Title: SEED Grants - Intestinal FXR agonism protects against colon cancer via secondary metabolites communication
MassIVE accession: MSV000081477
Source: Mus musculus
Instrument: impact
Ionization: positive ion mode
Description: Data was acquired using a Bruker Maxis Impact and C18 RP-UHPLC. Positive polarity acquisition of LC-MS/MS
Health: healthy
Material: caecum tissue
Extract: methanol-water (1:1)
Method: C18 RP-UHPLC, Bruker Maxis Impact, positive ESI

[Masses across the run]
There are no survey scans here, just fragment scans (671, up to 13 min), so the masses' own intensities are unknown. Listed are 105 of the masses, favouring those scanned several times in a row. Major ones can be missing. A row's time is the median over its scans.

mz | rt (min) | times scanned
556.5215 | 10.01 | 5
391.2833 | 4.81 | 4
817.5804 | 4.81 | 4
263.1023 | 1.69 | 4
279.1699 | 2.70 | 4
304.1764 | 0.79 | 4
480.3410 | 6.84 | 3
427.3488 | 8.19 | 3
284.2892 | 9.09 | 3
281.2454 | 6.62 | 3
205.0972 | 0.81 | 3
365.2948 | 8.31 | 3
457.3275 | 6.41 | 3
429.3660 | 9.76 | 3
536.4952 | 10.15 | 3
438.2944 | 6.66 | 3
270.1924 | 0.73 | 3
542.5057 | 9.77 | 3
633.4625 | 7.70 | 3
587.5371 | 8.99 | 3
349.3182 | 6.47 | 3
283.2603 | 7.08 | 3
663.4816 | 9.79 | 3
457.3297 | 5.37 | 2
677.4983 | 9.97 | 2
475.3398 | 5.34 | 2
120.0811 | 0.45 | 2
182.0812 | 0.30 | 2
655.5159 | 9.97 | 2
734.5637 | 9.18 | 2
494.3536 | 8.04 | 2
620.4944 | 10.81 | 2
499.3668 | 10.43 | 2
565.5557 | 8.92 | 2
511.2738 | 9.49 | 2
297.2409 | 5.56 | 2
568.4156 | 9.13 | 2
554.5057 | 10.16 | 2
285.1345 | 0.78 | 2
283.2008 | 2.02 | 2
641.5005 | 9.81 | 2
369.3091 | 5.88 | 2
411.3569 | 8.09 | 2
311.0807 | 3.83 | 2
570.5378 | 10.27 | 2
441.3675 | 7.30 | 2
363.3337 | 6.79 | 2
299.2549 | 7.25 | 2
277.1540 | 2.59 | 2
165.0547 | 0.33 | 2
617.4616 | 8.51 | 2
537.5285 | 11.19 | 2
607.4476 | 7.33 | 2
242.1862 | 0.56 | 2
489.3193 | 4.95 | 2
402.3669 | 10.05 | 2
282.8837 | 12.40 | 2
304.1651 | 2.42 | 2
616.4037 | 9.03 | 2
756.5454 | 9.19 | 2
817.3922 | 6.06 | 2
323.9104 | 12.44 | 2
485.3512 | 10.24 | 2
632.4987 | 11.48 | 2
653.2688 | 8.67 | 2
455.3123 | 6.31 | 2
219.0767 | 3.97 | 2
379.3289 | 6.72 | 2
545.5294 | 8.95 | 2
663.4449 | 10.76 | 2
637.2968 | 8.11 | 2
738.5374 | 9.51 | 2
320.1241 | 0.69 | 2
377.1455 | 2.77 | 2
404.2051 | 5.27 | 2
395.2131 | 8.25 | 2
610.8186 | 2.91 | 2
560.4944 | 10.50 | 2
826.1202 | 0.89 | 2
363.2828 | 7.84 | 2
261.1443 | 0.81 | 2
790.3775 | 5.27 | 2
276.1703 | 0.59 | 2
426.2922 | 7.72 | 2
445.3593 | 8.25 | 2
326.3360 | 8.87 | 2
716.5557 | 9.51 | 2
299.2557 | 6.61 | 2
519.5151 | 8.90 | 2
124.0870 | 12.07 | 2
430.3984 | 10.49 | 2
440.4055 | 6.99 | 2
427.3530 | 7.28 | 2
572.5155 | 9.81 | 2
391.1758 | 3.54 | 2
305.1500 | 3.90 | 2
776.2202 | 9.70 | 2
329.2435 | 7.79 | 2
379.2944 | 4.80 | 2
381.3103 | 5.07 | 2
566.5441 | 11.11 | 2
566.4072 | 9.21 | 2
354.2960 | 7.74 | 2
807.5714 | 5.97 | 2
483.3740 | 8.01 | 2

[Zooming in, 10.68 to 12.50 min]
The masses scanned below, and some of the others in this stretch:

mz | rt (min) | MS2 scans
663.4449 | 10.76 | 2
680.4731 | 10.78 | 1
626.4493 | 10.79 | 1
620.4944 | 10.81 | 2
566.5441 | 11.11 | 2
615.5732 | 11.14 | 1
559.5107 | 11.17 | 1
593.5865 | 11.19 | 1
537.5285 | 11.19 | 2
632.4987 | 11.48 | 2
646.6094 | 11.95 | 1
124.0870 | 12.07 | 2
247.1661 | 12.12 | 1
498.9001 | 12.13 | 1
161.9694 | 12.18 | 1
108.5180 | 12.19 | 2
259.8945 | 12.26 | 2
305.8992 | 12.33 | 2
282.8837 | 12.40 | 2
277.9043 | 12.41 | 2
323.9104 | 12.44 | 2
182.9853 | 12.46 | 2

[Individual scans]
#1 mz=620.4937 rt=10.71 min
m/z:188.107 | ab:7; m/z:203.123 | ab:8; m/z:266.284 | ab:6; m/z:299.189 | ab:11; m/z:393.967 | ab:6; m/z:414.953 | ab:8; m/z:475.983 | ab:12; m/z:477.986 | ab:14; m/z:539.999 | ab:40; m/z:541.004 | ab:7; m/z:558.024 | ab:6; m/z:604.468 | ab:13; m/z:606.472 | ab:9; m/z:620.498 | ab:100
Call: Likely inorganic or metal-containing ion. This scan alone may not settle the call.

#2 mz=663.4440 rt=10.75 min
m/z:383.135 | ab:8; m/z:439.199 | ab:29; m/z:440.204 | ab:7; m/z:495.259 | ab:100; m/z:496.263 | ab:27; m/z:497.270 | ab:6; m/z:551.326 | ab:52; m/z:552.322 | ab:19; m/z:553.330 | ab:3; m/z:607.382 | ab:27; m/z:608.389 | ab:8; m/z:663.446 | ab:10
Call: Ion formula probably C42H64O4P+. This ion alone may not settle the call. Much of the strong signal is not assigned to this ion.

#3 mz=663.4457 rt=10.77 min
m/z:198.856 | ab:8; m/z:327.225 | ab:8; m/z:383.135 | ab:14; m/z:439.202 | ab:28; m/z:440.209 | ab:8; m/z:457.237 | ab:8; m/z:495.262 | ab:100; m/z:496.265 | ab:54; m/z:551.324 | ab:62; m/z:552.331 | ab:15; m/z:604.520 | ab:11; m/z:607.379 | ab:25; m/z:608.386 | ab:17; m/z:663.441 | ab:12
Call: Likely Tris(2,4-di-tert-butylphenyl)phosphate, CC(C)(C)c1ccc(OP(=O)(Oc2ccc(C(C)(C)C)cc2C(C)(C)C)Oc2ccc(C(C)(C)C)cc2C(C)(C)C)c(C(C)(C)C)c1 (C42H63O4P, [M+H]+). Likely class: Organic phosphoric acids and derivatives.
Structure candidates for C42H63O4P [M+H]+, most likely first: 82% Tris(2,4-di-tert-butylphenyl)phosphate, CC(C)(C)c1ccc(OP(=O)(Oc2ccc(C(C)(C)C)cc2C(C)(C)C)Oc2ccc(C(C)(C)C)cc2C(C)(C)C)c(C(C)(C)C)c1; 18% none of these
Peaks: 551.324 C34H48O4P+; 495.262 C30H40O4P+; 439.202 C26H32O4P+

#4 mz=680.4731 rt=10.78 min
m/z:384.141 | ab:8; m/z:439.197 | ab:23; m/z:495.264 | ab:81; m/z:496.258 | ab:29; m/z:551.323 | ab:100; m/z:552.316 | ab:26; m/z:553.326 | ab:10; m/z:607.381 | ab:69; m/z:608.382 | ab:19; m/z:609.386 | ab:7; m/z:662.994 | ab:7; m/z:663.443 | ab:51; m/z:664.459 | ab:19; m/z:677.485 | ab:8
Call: Elutes with scan 3, and the two masses fit one molecule, C42H63O4P, as [M+H]+ there and [M+NH4]+ here. So this ion is probably C42H67NO4P+.
Peaks: 551.323 C34H48O4P+; 496.258 C29H39NO4P+; 495.264 C30H40O4P+

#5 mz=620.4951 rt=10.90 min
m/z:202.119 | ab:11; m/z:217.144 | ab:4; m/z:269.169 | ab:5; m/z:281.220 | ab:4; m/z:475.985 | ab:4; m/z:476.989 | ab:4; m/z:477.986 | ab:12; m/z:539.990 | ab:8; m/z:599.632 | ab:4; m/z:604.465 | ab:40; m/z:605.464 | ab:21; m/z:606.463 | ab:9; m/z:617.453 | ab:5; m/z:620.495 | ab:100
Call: Likely inorganic or metal-containing ion. This scan alone may not settle the call.

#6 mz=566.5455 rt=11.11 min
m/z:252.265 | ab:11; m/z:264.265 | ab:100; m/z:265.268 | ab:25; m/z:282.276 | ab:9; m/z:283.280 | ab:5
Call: Level 3: Cer 18:1;O2/18:0 | C36H71NO3 | [M+H]+.
Peaks: 282.276 C18H36NO+; 264.265 C18H34N+

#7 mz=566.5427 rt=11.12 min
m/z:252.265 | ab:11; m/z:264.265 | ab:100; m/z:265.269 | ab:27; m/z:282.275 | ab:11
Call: A weak lead: Cer 36:1;O2, C36H71NO3, [M+H]+. This scan alone may not settle the call.
Peaks: 264.265 C18H34N+

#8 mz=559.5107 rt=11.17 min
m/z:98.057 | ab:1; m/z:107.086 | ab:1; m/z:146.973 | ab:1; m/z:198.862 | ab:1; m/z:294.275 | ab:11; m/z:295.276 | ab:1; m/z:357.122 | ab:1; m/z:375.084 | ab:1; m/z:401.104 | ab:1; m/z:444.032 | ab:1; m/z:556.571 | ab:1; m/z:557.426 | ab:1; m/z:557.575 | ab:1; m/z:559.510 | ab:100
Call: Tentatively N-[2-(hexadecanoylamino)ethyl]hexadecanamide, CCCCCCCCCCCCCCCC(=O)NCCNC(=O)CCCCCCCCCCCCCCC or a related isomer (C34H68N2O2, [M+Na]+). Likely class: Fatty Acyls. This ion alone may not settle the call.
Peaks: 559.510 C34H68N2NaO2+ precursor; 294.275 C17H37NNaO+; 107.086 C8H11+; 98.057 C3H9NNaO+

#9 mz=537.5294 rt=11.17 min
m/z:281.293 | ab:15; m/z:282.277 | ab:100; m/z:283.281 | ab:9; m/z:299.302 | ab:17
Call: Elutes with scan 8, and together they fit one molecule, C34H68N2O2, as [M+Na]+ there and [M+H]+ here. Tentatively N-[2-(hexadecanoylamino)ethyl]hexadecanamide, CCCCCCCCCCCCCCCC(=O)NCCNC(=O)CCCCCCCCCCCCCCC or a related isomer (C34H68N2O2, [M+H]+). Likely class: Fatty Acyls.
Peaks: 299.302 C18H39N2O+; 282.277 C18H36NO+; 281.293 C18H37N2+

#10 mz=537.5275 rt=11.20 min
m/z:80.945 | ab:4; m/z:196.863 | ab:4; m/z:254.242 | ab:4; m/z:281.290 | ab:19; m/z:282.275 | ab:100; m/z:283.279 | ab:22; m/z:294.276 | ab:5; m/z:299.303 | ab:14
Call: Comes out with scan 8, and together they fit one molecule, C34H68N2O2, as [M+Na]+ there and [M+H]+ here. So this ion is probably C34H69N2O2+.

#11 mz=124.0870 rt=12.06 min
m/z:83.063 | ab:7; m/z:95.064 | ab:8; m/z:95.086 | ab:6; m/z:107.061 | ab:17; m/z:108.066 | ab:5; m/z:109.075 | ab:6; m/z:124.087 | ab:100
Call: Ion formula probably C6H10N3+. This scan alone may not settle the call.

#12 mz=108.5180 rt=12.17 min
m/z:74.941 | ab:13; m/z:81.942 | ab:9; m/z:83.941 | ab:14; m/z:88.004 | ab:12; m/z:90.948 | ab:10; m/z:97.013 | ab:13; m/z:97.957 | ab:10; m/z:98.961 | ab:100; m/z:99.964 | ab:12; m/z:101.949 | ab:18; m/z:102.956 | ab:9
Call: Likely inorganic or metal-containing ion.

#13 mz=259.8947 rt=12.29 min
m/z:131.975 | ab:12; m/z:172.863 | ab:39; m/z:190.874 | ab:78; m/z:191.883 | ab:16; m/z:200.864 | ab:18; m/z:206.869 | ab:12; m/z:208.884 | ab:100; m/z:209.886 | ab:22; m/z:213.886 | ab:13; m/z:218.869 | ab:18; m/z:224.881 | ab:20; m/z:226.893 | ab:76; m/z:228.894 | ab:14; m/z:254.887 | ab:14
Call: Likely inorganic or metal-containing ion.

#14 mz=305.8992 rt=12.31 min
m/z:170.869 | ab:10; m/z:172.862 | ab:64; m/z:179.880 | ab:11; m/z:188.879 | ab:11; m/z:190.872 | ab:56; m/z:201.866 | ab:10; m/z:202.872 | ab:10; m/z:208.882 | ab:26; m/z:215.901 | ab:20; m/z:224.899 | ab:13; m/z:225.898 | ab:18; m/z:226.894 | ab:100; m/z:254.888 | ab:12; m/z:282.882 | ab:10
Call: Likely inorganic or metal-containing ion.

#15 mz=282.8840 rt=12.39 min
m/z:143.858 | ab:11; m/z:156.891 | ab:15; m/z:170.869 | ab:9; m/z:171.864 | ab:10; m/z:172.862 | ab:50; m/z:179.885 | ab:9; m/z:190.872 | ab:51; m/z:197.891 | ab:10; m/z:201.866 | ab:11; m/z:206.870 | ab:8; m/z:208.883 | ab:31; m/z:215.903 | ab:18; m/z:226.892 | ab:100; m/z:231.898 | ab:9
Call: Likely inorganic or metal-containing ion.

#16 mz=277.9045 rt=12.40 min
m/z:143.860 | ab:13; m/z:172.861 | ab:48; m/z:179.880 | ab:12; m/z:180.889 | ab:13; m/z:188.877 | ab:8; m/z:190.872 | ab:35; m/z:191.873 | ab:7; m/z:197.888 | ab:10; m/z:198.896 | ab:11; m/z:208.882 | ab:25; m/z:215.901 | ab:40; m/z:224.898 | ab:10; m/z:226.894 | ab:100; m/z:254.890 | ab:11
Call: Likely inorganic or metal-containing ion.

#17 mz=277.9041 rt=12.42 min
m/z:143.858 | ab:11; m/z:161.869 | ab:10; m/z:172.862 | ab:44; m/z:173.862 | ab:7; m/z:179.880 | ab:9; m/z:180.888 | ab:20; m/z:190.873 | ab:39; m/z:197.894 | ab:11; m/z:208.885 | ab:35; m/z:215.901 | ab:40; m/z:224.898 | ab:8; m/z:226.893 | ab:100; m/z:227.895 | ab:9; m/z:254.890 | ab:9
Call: Likely inorganic or metal-containing ion.

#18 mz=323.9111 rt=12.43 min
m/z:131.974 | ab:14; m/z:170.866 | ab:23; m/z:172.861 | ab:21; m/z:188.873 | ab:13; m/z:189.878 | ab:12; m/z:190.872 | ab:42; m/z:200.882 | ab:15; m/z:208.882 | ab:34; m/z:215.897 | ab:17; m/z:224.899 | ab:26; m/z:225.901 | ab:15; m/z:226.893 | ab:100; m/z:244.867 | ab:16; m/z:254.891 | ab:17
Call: Likely inorganic or metal-containing ion. This scan alone may not settle the call.

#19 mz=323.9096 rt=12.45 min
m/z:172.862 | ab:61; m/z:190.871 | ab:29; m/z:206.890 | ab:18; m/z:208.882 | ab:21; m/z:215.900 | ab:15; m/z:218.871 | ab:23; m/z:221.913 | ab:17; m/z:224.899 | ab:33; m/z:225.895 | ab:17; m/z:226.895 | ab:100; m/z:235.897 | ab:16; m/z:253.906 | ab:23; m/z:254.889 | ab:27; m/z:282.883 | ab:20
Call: Likely inorganic or metal-containing ion.

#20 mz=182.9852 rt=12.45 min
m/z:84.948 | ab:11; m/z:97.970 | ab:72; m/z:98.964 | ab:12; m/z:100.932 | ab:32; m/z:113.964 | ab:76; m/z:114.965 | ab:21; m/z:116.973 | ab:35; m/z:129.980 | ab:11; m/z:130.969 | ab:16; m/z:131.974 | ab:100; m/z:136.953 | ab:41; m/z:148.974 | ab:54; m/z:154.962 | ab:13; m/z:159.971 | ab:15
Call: Likely inorganic or metal-containing ion.

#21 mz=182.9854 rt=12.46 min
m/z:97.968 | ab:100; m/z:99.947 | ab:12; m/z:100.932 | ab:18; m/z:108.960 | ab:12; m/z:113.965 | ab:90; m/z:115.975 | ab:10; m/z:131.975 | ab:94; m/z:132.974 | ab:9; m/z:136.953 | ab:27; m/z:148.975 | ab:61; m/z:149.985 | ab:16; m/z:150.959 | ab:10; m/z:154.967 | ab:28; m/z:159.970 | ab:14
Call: Likely inorganic or metal-containing ion.

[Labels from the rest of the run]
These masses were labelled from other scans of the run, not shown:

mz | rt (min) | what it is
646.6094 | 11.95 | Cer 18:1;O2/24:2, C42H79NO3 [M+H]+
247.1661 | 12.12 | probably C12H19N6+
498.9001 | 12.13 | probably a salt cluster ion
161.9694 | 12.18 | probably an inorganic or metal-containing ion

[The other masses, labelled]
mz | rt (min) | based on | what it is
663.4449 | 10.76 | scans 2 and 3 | likely Tris(2,4-di-tert-butylphenyl)phosphate, C42H63O4P [M+H]+, usually a lab contaminant
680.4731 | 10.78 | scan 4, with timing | probably [M+NH4]+ of the molecule that gives 663.4449 (likely Tris(2,4-di-tert-butylphenyl)phosphate), usually a lab contaminant
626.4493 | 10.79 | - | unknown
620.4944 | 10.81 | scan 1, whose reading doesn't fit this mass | unknown
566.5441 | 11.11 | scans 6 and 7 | Cer 18:1;O2/18:0, C36H71NO3 [M+H]+
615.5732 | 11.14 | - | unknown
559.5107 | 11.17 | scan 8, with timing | probably [M+Na]+ of the molecule that gives 537.5285 (tentatively N-[2-(hexadecanoylamino)ethyl]hexadecanamide or an isomer), usually a lab contaminant
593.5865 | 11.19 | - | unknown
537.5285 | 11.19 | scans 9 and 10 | tentatively N-[2-(hexadecanoylamino)ethyl]hexadecanamide or an isomer, C34H68N2O2 [M+H]+, usually a lab contaminant
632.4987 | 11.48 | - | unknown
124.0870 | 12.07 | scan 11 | tentatively C6H10N3+
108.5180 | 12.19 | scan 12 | probably an inorganic or metal-containing ion
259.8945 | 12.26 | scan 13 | probably an inorganic or metal-containing ion
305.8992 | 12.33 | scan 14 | probably an inorganic or metal-containing ion
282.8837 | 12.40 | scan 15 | probably an inorganic or metal-containing ion
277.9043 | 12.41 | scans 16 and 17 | probably an inorganic or metal-containing ion
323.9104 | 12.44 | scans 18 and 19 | probably an inorganic or metal-containing ion
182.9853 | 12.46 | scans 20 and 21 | probably an inorganic or metal-containing ion

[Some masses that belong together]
- At 10.76 min, 2 masses probably come from one molecule, likely Tris(2,4-di-tert-butylphenyl)phosphate (C42H63O4P), usually a lab contaminant: 663.4449 [M+H]+ and 680.4731 [M+NH4]+.
- At 11.19 min, 2 masses probably come from one molecule, tentatively N-[2-(hexadecanoylamino)ethyl]hexadecanamide or an isomer (C34H68N2O2), usually a lab contaminant: 537.5285 [M+H]+ and 559.5107 [M+Na]+.